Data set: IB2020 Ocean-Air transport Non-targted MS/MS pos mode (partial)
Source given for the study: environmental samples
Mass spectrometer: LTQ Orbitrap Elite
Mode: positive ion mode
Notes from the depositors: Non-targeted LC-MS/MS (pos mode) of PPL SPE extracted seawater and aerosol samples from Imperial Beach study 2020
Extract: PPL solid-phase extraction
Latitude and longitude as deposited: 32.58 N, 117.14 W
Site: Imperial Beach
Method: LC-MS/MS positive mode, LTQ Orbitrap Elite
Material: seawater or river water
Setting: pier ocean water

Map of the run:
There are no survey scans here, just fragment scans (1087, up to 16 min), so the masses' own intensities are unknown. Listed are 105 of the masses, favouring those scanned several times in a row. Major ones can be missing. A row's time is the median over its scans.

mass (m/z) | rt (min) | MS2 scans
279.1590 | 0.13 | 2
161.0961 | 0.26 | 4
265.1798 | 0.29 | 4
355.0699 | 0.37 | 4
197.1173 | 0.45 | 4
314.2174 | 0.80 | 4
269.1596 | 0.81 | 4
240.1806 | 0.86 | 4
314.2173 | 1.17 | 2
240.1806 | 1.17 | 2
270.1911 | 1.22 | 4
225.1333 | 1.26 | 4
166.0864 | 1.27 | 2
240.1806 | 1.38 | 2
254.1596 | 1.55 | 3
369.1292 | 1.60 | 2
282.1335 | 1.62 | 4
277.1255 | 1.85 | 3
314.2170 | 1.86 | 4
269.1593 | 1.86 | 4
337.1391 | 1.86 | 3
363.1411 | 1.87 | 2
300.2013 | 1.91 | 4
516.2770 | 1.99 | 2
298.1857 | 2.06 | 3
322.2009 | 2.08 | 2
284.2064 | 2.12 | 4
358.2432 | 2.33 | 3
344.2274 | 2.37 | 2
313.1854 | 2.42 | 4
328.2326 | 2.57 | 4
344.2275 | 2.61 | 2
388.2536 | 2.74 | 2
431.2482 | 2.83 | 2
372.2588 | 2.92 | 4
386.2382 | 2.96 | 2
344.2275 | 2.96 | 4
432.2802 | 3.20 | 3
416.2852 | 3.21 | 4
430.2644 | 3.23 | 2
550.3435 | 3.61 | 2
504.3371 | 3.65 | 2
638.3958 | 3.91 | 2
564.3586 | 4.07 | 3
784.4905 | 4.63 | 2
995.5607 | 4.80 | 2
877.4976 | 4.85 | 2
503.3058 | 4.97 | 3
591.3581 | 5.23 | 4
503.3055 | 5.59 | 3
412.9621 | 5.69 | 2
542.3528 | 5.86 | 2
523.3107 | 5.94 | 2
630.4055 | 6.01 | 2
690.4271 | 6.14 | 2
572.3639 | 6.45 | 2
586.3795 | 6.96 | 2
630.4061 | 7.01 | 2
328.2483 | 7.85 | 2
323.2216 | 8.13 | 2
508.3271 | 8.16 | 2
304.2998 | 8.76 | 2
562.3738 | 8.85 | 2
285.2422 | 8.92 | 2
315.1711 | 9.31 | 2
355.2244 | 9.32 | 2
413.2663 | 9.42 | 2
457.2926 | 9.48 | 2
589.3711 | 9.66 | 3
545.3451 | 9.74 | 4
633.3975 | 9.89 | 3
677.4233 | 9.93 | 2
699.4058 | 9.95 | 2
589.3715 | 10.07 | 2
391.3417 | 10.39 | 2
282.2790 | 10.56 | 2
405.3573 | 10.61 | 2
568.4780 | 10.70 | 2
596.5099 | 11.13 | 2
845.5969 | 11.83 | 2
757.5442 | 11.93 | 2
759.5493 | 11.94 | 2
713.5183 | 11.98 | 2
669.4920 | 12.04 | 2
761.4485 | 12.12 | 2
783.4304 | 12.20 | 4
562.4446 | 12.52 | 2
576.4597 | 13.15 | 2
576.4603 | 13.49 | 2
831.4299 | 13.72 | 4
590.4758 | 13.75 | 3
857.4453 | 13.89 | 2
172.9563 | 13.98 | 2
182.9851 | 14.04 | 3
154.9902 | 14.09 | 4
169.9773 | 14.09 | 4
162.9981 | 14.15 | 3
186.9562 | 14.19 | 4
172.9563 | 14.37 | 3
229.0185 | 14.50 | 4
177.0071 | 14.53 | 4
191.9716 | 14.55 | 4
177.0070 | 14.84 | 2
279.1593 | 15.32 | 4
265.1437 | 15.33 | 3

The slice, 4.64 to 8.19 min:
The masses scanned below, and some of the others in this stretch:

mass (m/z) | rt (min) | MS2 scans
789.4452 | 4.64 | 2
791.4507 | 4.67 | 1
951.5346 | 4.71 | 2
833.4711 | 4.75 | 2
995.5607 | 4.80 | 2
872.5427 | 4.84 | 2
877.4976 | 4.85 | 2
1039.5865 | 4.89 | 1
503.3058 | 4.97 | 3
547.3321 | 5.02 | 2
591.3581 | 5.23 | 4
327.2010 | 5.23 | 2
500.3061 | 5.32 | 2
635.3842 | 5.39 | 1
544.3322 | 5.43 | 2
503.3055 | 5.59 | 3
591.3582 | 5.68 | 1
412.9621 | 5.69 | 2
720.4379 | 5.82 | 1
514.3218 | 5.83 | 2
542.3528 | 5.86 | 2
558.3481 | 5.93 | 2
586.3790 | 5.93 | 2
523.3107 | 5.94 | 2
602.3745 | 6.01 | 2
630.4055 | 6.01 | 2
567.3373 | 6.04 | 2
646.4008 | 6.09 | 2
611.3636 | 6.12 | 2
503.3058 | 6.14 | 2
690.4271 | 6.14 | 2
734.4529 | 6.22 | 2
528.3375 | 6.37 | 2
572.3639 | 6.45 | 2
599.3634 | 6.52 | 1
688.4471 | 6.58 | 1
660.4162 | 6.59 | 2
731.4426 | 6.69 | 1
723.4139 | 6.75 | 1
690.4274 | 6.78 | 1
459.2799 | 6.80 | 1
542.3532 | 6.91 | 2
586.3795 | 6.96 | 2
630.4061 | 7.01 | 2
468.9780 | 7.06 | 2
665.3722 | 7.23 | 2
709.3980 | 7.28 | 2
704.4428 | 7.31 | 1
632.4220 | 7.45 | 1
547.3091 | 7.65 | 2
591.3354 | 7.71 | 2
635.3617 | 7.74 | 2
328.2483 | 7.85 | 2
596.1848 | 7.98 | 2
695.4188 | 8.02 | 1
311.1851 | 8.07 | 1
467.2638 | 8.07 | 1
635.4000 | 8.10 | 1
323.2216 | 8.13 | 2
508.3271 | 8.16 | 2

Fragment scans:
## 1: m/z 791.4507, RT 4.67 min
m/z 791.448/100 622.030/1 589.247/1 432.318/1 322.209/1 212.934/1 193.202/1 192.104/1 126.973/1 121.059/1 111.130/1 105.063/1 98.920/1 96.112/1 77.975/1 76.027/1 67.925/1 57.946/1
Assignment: Tentative composition C34H70NaO18+. The selected precursor is its M+2 isotope peak.

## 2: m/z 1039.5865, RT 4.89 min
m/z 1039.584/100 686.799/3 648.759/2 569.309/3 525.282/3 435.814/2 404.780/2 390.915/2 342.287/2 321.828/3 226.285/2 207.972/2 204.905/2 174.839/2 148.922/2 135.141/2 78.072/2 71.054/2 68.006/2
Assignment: Tentative composition C45H92NaO24+. This ion alone may not settle the call.

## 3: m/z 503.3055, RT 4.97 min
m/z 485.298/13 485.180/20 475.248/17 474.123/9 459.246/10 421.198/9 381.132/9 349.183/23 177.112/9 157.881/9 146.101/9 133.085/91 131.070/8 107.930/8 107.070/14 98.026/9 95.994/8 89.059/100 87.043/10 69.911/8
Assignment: Likely undecaethylene glycol, OCCOCCOCCOCCOCCOCCOCCOCCOCCOCCOCCO (C22H46O12, [M+H]+). Confidence 0.90. Class: Organooxygen compounds. A better scan would help confirm this.
Assigned peaks:
m/z 177.112 C8H17O4+ from *CCOCCOCCOCCO
m/z 131.070 C6H11O3+
m/z 107.070 C4H11O3+ from *OCCOCCO
m/z 89.059 C4H9O2+ from *CCOCCO
m/z 87.043 C4H7O2+
Candidates for C22H46O12 [M+H]+, with the chance of each:
undecaethylene glycol, OCCOCCOCCOCCOCCOCCOCCOCCOCCOCCOCCO, p=90%
other, p=10%

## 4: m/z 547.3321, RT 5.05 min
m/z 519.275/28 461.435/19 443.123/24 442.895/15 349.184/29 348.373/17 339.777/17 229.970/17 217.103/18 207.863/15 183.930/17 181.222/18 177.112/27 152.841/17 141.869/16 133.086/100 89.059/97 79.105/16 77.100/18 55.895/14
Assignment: Likely dodecaethylene glycol, OCCOCCOCCOCCOCCOCCOCCOCCOCCOCCOCCOCCO (C24H50O13, [M+H]+).

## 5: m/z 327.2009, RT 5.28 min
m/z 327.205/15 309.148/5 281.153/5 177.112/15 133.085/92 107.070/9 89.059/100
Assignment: [M+H]+ of C14H30O8; probably heptaethylene glycol, OCCOCCOCCOCCOCCOCCOCCO or a near isomer. Confidence 0.80.
Assigned peaks:
m/z 177.112 C8H17O4+
m/z 107.070 C4H11O3+
m/z 89.059 C4H9O2+
Candidates for C14H30O8 [M+H]+, with the chance of each:
heptaethylene glycol, OCCOCCOCCOCCOCCOCCOCCO, p=42%
other, p=58%

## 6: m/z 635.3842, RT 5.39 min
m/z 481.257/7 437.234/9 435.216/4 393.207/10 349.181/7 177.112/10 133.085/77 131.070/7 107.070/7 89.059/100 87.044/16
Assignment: Likely HO-PEG14-OH, OCCOCCOCCOCCOCCOCCOCCOCCOCCOCCOCCOCCOCCOCCO (C28H58O15, [M+H]+). Confidence 0.81. Class: Organooxygen compounds.
Assigned peaks:
m/z 177.112 C8H17O4+ from *CCOCCOCCOCCO
m/z 131.070 C6H11O3+
m/z 107.070 C4H11O3+ from *OCCOCCO
m/z 89.059 C4H9O2+ from *CCOCCO
m/z 87.044 C4H7O2+
Candidates for C28H58O15 [M+H]+, with the chance of each:
HO-PEG14-OH, OCCOCCOCCOCCOCCOCCOCCOCCOCCOCCOCCOCCOCCOCCO, p=81%
other, p=19%

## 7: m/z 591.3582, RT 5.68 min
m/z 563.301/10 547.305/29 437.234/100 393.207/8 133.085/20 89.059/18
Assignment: Tentative composition C26H55O14+.

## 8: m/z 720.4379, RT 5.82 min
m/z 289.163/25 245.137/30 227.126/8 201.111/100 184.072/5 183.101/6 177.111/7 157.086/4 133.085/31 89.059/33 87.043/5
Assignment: Ion C32H66NO16+, likely [M+NH4]+ of C32H62O16; structure open. Confidence 0.90.
Assigned peaks:
m/z 289.163 C14H25O6+
m/z 245.137 C12H21O5+
m/z 227.126 C12H19O4+
m/z 201.111 C10H17O4+
m/z 183.101 C10H15O3+
m/z 177.111 C8H17O4+
m/z 157.086 C8H13O3+
m/z 89.059 C4H9O2+
m/z 87.043 C4H7O2+
Candidates for C32H62O16 [M+NH4]+, with the chance of each:
O=C(CCCCCCC(=O)OCCOCCOCCOCCOCCOCCO)OCCOCCOCCOCCOCCOCCO (in silico), p=8%
O=C(O)CCCCCCC(=O)OCCOCCOCCOCCOCCOCCOCCOCCOCCOCCOCCOCCO (in silico), p=8%
other, p=84%

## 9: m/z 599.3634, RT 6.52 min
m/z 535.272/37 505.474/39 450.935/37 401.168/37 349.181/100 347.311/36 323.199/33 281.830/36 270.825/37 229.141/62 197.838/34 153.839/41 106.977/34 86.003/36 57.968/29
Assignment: The ion is C28H55O13+. A better scan would help confirm this.

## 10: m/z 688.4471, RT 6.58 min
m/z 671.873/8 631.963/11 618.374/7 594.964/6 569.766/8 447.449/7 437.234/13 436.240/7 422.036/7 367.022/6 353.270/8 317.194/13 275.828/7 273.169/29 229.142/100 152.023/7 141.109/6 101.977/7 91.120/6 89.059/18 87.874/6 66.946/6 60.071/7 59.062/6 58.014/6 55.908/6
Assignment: Ion C32H66NO14+, likely [M+NH4]+ of C32H62O14; structure open. A better scan would help confirm this. Confidence 0.92.
Assigned peaks:
m/z 317.194 C16H29O6+
m/z 273.169 C14H25O5+
m/z 229.142 C12H21O4+
m/z 89.059 C4H9O2+

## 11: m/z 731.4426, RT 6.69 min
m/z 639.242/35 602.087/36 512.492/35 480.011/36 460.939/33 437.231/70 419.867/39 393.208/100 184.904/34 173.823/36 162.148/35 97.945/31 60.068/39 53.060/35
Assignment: The ion is C34H67O16+. This ion alone may not settle the call.

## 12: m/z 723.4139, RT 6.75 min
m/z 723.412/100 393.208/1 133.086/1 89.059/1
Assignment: Tentative composition C33H64NaO15+. This ion alone may not settle the call. Confidence 0.79.
Assigned peaks:
m/z 723.412 C33H64NaO15+ (precursor)
m/z 393.208 C16H34NaO9+
m/z 89.059 C4H9O2+

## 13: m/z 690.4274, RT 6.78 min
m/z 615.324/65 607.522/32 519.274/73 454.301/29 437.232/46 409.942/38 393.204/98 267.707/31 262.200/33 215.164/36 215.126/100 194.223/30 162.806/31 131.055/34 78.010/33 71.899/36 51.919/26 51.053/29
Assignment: The ion is C31H64NO15+. A better scan would help confirm this.

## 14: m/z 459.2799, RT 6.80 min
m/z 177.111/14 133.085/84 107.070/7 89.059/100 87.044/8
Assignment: [M+H]+ of C20H42O11; probably decaethylene glycol, OCCOCCOCCOCCOCCOCCOCCOCCOCCOCCO or a near isomer. Confidence 0.88. Class: Organooxygen compounds.
Assigned peaks:
m/z 177.111 C8H17O4+
m/z 107.070 C4H11O3+
m/z 89.059 C4H9O2+
m/z 87.044 C4H7O2+
Candidates for C20H42O11 [M+H]+, with the chance of each:
decaethylene glycol, OCCOCCOCCOCCOCCOCCOCCOCCOCCOCCO, p=46%
other, p=54%

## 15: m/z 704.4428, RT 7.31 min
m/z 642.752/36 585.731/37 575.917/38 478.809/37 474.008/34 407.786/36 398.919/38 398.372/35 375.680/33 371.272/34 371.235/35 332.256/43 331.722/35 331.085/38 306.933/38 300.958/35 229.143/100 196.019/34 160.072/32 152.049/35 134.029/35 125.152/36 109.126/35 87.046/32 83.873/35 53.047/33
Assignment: The ion is C32H66NO15+. A better scan would help confirm this.

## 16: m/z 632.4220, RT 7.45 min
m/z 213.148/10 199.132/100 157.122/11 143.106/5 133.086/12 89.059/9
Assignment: Ion C29H62NO13+, likely [M+NH4]+ of C29H58O13; structure open. Confidence 0.89.
Assigned peaks:
m/z 213.148 C12H21O3+
m/z 199.132 C11H19O3+
m/z 157.122 C9H17O2+
m/z 143.106 C8H15O2+
m/z 89.059 C4H9O2+

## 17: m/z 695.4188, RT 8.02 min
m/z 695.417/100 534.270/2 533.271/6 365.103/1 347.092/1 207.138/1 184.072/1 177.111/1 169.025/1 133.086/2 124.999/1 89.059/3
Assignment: Low-mass fragments fit 89.059 C4H9O2+. Possible markers: 89.059 (polyethylene glycol unit).

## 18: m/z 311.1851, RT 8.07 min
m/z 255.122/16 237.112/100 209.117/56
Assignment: Ion C17H27O5+, likely [M+H]+ of C17H26O5; structure open. Confidence 0.83.
Assigned peaks:
m/z 255.122 C13H19O5+ loss of C4H8
m/z 237.112 C13H17O4+ loss of C4H10O
m/z 209.117 C12H17O3+

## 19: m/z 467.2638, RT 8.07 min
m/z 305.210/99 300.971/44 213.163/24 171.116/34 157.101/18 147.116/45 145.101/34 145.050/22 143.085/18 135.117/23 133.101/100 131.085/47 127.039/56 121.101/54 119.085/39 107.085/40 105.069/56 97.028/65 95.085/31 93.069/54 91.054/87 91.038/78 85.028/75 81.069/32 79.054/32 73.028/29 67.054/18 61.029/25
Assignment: Probably MGMG 16:4, C25H40O9, as [M+H-H2O]+. Confidence 0.78.
Assigned peaks:
m/z 305.210 C19H29O3+
m/z 213.163 C16H21+
m/z 171.116 C13H15+
m/z 157.101 C12H13+
m/z 147.116 C11H15+
m/z 145.101 C11H13+
m/z 145.050 C6H9O4+
m/z 143.085 C11H11+
m/z 135.117 C10H15+
m/z 131.085 C10H11+
m/z 127.039 C6H7O3+
m/z 121.101 C9H13+
m/z 119.085 C9H11+
m/z 107.085 C8H11+
m/z 105.069 C8H9+
m/z 97.028 C5H5O2+
m/z 95.085 C7H11+
m/z 93.069 C7H9+
m/z 91.054 C7H7+
m/z 91.038 C3H7O3+
m/z 85.028 C4H5O2+
m/z 81.069 C6H9+
m/z 79.054 C6H7+
m/z 73.028 C3H5O2+
m/z 67.054 C5H7+
m/z 61.029 C2H5O2+

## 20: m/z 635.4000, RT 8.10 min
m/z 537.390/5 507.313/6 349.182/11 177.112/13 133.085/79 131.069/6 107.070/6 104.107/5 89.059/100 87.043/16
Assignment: Tentative composition C30H60NaO12+. This ion alone may not settle the call. Confidence 0.63.
Assigned peaks:
m/z 349.182 C14H30NaO8+
m/z 177.112 C8H17O4+
m/z 131.069 C6H11O3+
m/z 107.070 C4H11O3+
m/z 89.059 C4H9O2+
m/z 87.043 C4H7O2+

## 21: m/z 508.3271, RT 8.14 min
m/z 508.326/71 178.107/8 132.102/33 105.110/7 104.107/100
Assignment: [M+H]+ of C28H45NO7; probably CCC=CCC=CCC=CCC=CCC=CCC(=O)OCC(O)COC(OCC[N+](C)(C)C)C(=O)[O-] or a near isomer. Confidence 0.71.
Assigned peaks:
m/z 508.326 C28H46NO7+ (precursor)
m/z 178.107 C7H16NO4+
m/z 132.102 C6H14NO2+
m/z 104.107 C5H14NO+

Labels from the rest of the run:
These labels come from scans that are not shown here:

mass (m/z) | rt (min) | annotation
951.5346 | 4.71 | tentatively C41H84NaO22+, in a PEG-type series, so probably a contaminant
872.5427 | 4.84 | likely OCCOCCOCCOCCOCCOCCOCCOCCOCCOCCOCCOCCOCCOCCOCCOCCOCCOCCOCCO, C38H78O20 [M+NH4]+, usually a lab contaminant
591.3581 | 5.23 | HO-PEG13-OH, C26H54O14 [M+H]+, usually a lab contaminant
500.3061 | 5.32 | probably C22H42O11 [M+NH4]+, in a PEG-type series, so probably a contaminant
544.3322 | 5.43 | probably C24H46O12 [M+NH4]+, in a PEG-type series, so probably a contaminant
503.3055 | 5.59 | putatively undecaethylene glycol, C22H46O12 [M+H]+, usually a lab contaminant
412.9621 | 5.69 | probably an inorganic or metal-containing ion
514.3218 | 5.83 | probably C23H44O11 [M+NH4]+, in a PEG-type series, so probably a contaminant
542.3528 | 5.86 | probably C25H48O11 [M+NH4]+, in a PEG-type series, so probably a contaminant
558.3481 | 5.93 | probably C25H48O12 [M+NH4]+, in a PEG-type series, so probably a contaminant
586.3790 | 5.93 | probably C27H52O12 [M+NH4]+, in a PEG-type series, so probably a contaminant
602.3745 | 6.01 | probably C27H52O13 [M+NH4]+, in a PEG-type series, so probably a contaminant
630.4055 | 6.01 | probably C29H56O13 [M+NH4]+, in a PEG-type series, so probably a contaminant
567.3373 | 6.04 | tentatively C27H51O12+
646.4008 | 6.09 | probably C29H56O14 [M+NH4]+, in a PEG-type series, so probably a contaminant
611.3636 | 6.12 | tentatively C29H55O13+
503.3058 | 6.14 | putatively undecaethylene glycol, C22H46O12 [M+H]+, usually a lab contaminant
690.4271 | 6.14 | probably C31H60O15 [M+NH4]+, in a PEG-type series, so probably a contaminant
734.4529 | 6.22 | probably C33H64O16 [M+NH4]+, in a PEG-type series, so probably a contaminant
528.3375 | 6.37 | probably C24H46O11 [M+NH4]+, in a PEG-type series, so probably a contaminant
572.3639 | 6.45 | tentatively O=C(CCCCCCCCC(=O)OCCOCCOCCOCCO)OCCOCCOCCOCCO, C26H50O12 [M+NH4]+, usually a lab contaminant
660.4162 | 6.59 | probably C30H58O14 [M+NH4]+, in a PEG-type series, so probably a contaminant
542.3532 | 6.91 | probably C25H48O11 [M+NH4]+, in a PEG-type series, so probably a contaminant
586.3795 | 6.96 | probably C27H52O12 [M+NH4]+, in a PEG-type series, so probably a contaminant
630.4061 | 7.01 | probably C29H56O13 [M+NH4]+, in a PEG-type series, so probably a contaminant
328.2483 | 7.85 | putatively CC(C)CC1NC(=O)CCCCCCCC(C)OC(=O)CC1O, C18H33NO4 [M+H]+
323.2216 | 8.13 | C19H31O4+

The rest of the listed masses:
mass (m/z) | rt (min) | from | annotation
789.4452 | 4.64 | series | probably an ethoxylated polymer, in a series with steps of C2H4O
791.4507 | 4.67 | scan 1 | perhaps an isotope peak of C34H70NaO18+
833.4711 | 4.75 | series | probably an ethoxylated polymer, in a series with steps of C2H4O
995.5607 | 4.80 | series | probably an ethoxylated polymer, in a series with steps of C2H4O
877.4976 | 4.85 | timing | probably [M+Na]+ of the molecule that gives 872.5427 (C38H78O20), usually a lab contaminant
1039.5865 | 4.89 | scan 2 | tentatively C45H92NaO24+, in a PEG-type series, so probably a contaminant
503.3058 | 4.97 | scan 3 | likely undecaethylene glycol, C22H46O12 [M+H]+, usually a lab contaminant
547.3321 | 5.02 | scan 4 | likely dodecaethylene glycol, C24H50O13 [M+H]+, usually a lab contaminant
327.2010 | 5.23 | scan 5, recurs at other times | likely heptaethylene glycol or an isomer, C14H30O8 [M+H]+, usually a lab contaminant (perhaps background, or a peak's tail)
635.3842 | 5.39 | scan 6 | likely HO-PEG14-OH, C28H58O15 [M+H]+, usually a lab contaminant
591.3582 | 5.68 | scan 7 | tentatively C26H55O14+
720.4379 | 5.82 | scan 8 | probably C32H62O16 [M+NH4]+, in a PEG-type series, so probably a contaminant
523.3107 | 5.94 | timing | probably [M+H-H2O]+ of the molecule that gives 558.3481 (C25H48O12), in a PEG-type series, so probably a contaminant
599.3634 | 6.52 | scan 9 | probably C28H55O13+
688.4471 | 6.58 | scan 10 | probably C32H62O14 [M+NH4]+
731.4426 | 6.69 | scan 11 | probably C34H67O16+
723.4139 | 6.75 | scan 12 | tentatively C33H64NaO15+, in a PEG-type series, so probably a contaminant
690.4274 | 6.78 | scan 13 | probably C31H64NO15+, in a PEG-type series, so probably a contaminant
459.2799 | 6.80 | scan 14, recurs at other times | likely decaethylene glycol or an isomer, C20H42O11 [M+H]+, usually a lab contaminant (perhaps background, or a peak's tail)
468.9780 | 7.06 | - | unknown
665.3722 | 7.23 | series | probably an ethoxylated polymer, in a series with steps of C2H4O
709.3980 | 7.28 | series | probably an ethoxylated polymer, in a series with steps of C2H4O
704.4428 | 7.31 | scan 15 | probably C32H66NO15+
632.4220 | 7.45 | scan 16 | probably C29H58O13 [M+NH4]+
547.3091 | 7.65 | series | probably an ethoxylated polymer, in a series with steps of C2H4O
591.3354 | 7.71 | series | probably an ethoxylated polymer, in a series with steps of C2H4O
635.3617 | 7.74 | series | probably an ethoxylated polymer, in a series with steps of C2H4O
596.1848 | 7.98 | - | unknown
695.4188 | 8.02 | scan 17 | unknown
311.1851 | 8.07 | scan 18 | probably C17H26O5 [M+H]+
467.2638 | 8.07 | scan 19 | likely MGMG 16:4, C25H40O9 [M+H-H2O]+
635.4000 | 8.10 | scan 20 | tentatively C30H60NaO12+
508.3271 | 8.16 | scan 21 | likely CCC=CCC=CCC=CCC=CCC=CCC(=O)OCC(O)COC(OCC[N+](C)(C)C)C(=O)[O-] or an isomer, C28H45NO7 [M+H]+

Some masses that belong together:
- At 4.84 min, 2 masses probably come from one molecule, likely OCCOCCOCCOCCOCCOCCOCCOCCOCCOCCOCCOCCOCCOCCOCCOCCOCCOCCOCCO (C38H78O20), usually a lab contaminant: 872.5427 [M+NH4]+ and 877.4976 [M+Na]+.
- At 5.93 min, 2 masses probably come from one molecule, C25H48O12, in a PEG-type series, so probably a contaminant: 558.3481 [M+NH4]+ and 523.3107 [M+H-H2O]+.